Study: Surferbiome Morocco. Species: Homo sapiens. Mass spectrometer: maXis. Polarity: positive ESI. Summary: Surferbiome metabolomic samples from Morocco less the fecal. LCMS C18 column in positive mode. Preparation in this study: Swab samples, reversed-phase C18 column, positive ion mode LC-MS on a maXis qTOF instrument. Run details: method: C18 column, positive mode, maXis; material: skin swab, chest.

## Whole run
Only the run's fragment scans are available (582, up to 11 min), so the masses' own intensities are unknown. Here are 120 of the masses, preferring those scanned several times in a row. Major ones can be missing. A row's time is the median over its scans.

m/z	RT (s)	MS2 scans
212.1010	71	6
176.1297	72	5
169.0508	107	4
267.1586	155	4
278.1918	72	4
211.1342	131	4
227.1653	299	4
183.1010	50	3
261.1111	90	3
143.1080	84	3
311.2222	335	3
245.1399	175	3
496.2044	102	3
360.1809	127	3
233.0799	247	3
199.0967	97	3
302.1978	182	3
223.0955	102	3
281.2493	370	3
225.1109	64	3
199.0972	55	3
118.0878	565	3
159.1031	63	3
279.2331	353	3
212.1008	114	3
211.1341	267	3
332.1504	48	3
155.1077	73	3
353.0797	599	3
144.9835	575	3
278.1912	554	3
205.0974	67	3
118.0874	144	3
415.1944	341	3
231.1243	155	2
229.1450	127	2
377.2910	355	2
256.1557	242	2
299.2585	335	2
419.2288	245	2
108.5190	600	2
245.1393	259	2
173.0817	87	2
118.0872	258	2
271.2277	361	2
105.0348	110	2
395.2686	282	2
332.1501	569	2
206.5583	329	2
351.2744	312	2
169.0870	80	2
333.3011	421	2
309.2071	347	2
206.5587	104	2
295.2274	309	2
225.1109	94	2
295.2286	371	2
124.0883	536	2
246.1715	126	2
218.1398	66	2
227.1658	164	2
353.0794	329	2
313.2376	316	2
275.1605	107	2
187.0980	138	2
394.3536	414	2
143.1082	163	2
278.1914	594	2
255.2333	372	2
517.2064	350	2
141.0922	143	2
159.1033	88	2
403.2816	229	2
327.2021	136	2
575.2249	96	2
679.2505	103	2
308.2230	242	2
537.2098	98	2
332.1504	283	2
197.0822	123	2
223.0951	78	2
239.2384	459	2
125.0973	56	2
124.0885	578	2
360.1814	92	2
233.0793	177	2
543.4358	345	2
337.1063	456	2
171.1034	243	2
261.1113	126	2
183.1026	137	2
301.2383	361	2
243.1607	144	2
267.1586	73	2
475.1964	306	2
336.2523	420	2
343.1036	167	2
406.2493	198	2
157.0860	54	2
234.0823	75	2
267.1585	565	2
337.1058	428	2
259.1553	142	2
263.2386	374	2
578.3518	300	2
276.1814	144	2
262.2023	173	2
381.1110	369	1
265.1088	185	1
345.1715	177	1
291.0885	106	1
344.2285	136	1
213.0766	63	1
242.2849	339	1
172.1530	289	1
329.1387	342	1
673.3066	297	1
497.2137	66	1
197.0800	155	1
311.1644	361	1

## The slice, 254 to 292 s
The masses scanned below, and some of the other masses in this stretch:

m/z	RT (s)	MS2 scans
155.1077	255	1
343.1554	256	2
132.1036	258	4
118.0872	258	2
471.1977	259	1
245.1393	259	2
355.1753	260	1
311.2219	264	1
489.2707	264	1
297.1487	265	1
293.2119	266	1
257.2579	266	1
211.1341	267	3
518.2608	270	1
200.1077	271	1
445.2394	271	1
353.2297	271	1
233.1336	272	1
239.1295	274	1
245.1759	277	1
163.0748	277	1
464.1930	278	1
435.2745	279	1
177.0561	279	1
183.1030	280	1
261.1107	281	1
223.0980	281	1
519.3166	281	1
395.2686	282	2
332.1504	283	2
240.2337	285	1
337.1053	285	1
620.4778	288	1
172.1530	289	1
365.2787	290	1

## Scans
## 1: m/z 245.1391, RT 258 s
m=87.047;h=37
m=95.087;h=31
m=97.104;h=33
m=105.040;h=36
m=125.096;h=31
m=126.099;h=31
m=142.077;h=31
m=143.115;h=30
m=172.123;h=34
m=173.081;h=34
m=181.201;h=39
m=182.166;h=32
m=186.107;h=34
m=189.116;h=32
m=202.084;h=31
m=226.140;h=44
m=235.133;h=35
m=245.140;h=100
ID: Best ion formula, uncertain: C12H21O5+. Possibly formed in the source. Some main peaks are unassigned, so the spectrum may be mixed.

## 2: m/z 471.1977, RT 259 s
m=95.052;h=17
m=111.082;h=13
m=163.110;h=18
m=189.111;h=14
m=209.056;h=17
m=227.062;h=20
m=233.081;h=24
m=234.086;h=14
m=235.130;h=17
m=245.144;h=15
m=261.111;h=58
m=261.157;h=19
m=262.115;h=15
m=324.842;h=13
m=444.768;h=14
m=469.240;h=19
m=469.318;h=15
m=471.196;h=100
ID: By mass alone: 95.052 C6H7O+.

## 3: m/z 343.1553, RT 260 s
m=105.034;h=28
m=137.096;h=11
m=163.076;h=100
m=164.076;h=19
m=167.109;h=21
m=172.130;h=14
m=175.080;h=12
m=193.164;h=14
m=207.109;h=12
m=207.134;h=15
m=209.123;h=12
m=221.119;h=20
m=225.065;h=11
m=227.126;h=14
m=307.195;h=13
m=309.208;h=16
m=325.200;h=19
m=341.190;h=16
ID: [M+H]+ of C20H22O5; a weak lead is Di(propylene glycol) dibenzoate, CC(COCC(C)OC(=O)c1ccccc1)OC(=O)c1ccccc1 or something close to it. Some main peaks are unassigned, so the spectrum may be mixed.

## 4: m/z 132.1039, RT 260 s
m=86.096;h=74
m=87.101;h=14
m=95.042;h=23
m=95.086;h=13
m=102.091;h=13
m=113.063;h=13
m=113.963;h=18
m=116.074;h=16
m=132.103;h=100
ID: Composition C6H14NO2+; not identified further. A better scan would help confirm this.

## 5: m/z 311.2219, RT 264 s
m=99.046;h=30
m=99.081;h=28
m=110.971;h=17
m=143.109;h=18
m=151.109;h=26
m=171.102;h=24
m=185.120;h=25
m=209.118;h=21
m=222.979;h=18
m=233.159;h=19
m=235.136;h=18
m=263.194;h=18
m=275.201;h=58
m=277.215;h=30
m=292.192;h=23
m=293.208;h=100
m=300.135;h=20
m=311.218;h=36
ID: Composition C18H31O4+; not identified further. A better scan would help confirm this.

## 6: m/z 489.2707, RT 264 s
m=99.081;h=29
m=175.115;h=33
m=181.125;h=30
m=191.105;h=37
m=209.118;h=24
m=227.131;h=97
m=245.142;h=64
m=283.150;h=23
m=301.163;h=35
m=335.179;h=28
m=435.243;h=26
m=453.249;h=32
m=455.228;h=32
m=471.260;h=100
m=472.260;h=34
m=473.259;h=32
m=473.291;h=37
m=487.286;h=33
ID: Best ion formula, uncertain: C24H41O10+. A better scan would help confirm this.

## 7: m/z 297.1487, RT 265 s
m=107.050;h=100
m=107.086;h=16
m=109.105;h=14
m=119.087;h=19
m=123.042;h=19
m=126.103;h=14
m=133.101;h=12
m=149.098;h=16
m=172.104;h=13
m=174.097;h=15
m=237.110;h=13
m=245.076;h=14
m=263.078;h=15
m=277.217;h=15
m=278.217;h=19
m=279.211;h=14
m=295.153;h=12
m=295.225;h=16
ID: Best ion formula, uncertain: C19H21O3+. A better scan would help confirm this. Some main peaks are unassigned, so the spectrum may be mixed.

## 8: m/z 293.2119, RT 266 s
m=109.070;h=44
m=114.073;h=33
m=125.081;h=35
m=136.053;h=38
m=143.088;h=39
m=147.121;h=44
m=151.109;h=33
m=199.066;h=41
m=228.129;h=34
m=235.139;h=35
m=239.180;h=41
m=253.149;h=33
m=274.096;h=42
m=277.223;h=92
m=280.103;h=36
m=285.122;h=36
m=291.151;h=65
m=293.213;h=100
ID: Best ion formula, uncertain: C18H29O3+. A better scan would help confirm this. Some main peaks are unassigned, so the spectrum may be mixed.

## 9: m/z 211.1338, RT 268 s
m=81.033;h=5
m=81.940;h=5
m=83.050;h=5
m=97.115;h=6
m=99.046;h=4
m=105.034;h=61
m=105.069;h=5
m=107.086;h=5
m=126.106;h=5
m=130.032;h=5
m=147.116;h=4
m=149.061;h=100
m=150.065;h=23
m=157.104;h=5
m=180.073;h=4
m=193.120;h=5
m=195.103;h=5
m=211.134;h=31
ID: Composition C12H19O3+; not identified further. Estimated probability 0.93.
Fragment ions: m/z 81.033 C5H5O+ (C7H14O2 lost); m/z 83.050 C5H7O+ (C7H12O2 lost); m/z 99.046 C5H7O2+ (C7H12O lost); m/z 105.034 C7H5O+; m/z 107.086 C8H11+ (C4H8O3 lost); m/z 149.061 C9H9O2+; m/z 157.104 C12H13+ (3 H2O lost); m/z 195.103 C11H15O3+ (CH4 lost); m/z 211.134 C12H19O3+ precursor

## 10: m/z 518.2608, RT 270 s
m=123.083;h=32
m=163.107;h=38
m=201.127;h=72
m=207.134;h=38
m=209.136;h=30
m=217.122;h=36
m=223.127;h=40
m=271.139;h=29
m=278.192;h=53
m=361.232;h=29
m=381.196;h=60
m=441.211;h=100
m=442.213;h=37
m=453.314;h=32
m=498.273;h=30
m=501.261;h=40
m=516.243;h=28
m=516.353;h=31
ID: By mass alone: 163.107 C6H15N2O3+, 123.083 C8H11O+.

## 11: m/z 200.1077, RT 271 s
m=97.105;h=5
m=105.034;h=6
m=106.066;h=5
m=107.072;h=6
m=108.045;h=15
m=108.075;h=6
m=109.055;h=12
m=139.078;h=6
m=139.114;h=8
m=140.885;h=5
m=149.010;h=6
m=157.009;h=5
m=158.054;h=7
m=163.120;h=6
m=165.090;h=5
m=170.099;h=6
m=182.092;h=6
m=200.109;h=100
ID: Ion C13H14NO+, likely [M+H]+ of C13H13NO; structure open.

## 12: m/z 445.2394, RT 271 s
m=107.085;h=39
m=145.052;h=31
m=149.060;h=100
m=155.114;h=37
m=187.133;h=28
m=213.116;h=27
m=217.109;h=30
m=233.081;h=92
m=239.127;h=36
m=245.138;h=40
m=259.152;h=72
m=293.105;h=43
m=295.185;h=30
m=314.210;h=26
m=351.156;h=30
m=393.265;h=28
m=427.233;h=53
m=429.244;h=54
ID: Candidate ion formulas, none certain: C21H37N2O6S+, score 0.25. Losses from the precursor: H2O to 427.233.

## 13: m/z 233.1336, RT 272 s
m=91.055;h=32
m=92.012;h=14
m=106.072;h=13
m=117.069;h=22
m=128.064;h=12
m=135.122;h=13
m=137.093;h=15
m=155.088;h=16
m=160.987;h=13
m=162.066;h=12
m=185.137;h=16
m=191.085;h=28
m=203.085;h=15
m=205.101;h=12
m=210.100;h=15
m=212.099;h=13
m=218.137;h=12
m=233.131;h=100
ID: Best ion formula, uncertain: C18H17+.

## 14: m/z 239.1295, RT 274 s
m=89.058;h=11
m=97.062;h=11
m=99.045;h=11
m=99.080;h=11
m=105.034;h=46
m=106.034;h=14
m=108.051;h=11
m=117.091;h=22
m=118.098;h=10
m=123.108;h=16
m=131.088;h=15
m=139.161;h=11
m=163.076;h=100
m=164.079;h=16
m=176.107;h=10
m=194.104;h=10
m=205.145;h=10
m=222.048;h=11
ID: Ion C13H19O4+, likely [M+H]+ of C13H18O4; structure open. Estimated probability 0.79.
Fragment ions: m/z 99.045 C5H7O2+ (C8H12O2 lost); m/z 99.080 C6H11O+ (C7H8O3 lost); m/z 105.034 C7H5O+ (C6H14O3 lost); m/z 117.091 C6H13O2+ (C7H6O2 lost); m/z 131.088 C10H11+ (C3H8O4 lost); m/z 163.076 C10H11O2+ (C3H8O2 lost)
Ranked candidates for C13H18O4 [M+H]+: 37% 1-(2-hydroxypropoxy)propan-2-yl benzoate, CC(O)COCC(C)OC(=O)c1ccccc1; 9% 1-(1-hydroxypropan-2-yloxy)propan-2-yl benzoate, CC(CO)OCC(C)OC(=O)c1ccccc1; 54% something else

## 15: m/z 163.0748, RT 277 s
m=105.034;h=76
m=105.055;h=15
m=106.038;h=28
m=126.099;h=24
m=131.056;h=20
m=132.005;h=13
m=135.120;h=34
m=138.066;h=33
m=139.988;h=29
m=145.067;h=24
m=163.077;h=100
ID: Composition C10H11O2+; not identified further. A better scan would help confirm this.

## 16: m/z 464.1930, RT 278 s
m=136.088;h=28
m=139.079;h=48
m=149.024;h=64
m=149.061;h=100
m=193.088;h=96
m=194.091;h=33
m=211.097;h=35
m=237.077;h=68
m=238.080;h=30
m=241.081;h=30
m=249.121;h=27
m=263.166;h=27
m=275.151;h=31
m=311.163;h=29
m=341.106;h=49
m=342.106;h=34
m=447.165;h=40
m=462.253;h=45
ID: Composition C23H30NO9+; not identified further. A better scan would help confirm this. Estimated probability 0.94.
Fragment ions: m/z 149.024 C8H5O3+; m/z 149.061 C9H9O2+; m/z 193.088 C11H13O3+; m/z 211.097 C11H15O4+; m/z 237.077 C12H13O5+; m/z 263.166 C16H23O3+; m/z 275.151 C13H23O6+ (C10H7NO3 lost); m/z 447.165 C23H27O9+ (NH3 lost)

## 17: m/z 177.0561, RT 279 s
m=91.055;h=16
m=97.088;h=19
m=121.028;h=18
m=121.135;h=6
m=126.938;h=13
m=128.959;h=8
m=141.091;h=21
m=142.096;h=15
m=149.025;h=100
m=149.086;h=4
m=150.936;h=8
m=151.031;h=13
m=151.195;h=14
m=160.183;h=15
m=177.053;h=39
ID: Best ion formula, uncertain: C10H9O3+. Estimated probability 0.64.
Fragment ions: m/z 91.055 C7H7+ (C3H2O3 lost); m/z 121.028 C7H5O2+ (C3H4O lost); m/z 149.025 C8H5O3+ (C2H4 lost)
Ranked candidates: 9% spiro[1,3-benzodioxine-2,1'-cyclopropane]-4-one, O=C1OC2(CC2)Oc2ccccc21 as [M+H]+; 9% 1a-methyl-7aH-oxireno[2,3-b]chromen-7-one, CC12Oc3ccccc3C(=O)C1O2 as [M+H]+; 5% Monoethyl phthalate, CCOC(=O)c1ccccc1C(=O)O as [M+H-H2O]+; 77% something else

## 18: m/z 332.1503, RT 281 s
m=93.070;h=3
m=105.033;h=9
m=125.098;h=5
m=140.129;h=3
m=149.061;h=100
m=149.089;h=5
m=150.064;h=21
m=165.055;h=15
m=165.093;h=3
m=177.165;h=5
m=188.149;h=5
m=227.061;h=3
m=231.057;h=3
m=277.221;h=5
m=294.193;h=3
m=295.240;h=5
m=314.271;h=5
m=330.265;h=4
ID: Best ion formula, uncertain: C18H22NO5+. Estimated probability 0.60.
Fragment ions: m/z 105.033 C7H5O+; m/z 125.098 C8H13O+; m/z 149.061 C9H9O2+ (C9H13NO3 lost); m/z 165.055 C9H9O3+ (C9H13NO2 lost)

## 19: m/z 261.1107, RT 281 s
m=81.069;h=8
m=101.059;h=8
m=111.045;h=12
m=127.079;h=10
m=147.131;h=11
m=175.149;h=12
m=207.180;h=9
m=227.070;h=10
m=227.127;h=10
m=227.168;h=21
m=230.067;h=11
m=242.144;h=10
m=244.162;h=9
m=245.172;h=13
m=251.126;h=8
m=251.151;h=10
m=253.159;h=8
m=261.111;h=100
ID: Best ion formula, uncertain: C13H18NaO4+. Another ion of the same compound would help confirm this.

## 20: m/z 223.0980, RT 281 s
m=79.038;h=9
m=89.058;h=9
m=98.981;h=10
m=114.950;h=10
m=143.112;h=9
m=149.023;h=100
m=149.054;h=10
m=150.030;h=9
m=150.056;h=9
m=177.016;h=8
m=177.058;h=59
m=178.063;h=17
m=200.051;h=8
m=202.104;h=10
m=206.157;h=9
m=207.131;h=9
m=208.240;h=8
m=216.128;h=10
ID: Ion C12H15O4+, likely [M+H]+ of C12H14O4; structure open. Estimated probability 0.78.
Fragment ions: m/z 79.038 C2H7O3+ (C10H8O lost); m/z 149.023 C8H5O3+ (C4H10O lost)
Ranked candidates for C12H14O4 [M+H]+: 38% Diethyl phthalate, CCOC(=O)c1ccccc1C(=O)OCC; 4% Monobutyl phthalate, CCCCOC(=O)c1ccccc1C(=O)O; 58% something else

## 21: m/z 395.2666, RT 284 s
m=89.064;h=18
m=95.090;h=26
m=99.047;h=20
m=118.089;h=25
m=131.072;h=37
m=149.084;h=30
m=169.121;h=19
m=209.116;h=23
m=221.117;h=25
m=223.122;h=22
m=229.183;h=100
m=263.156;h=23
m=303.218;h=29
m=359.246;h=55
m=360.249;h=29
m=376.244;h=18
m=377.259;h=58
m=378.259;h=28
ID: Ion C19H39O8+, likely [M+H]+ of C19H38O8; structure open.

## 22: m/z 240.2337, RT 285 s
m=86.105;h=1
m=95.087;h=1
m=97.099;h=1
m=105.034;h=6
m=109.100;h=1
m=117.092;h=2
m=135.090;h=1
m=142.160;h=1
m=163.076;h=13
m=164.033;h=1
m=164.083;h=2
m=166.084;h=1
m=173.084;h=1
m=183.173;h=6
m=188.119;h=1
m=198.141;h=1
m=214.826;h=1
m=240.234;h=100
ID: By mass alone: 142.160 C9H20N+, 95.087 C7H11+.

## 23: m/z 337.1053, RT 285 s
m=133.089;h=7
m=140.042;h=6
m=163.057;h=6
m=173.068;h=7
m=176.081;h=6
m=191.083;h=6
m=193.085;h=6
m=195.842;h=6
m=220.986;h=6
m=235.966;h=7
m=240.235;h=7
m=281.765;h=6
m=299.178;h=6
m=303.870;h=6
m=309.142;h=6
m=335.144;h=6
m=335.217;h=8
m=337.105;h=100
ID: Best ion formula, uncertain: C18H18NaO5+. Another ion of the same compound would help confirm this.

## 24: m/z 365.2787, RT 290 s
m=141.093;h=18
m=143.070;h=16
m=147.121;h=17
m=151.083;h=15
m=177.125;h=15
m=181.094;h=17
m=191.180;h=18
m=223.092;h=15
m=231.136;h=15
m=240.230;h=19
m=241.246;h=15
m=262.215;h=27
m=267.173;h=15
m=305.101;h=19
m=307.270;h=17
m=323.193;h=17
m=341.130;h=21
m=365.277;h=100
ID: Best ion formula, uncertain: C19H38N2NaO3+. A better scan would help confirm this.

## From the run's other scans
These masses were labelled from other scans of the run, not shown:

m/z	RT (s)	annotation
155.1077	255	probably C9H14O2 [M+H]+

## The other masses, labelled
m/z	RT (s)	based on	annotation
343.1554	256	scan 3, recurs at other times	tentatively Di(propylene glycol) dibenzoate or an isomer, C20H22O5 [M+H]+ (the spectrum may be mixed), usually a lab contaminant (perhaps background, or a peak's tail)
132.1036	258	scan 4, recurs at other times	probably C6H14NO2+ (perhaps background, or a peak's tail)
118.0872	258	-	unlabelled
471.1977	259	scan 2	unlabelled
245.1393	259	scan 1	tentatively C12H21O5+ (the spectrum may be mixed)
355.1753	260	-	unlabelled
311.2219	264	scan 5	probably C18H31O4+
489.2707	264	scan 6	tentatively C24H41O10+
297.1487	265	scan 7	tentatively C19H21O3+ (the spectrum may be mixed)
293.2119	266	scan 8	tentatively C18H29O3+ (the spectrum may be mixed)
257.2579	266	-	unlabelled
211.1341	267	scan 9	C12H19O3+
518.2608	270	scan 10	unlabelled
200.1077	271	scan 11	probably C13H13NO [M+H]+
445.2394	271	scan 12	unlabelled
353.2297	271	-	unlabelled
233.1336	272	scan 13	tentatively C18H17+
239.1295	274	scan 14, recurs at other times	probably C13H18O4 [M+H]+ (perhaps background, or a peak's tail)
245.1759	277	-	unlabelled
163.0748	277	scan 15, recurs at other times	probably C10H11O2+ (perhaps background, or a peak's tail)
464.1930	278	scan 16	probably C23H30NO9+
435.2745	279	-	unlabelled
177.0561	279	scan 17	tentatively C10H9O3+
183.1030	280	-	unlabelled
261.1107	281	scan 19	tentatively C13H18NaO4+
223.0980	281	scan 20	probably C12H14O4 [M+H]+
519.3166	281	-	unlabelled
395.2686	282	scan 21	probably C19H38O8 [M+H]+
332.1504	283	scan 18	tentatively C18H22NO5+
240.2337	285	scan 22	unlabelled
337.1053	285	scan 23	tentatively C18H18NaO5+
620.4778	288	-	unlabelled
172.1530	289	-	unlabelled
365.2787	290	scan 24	tentatively C19H38N2NaO3+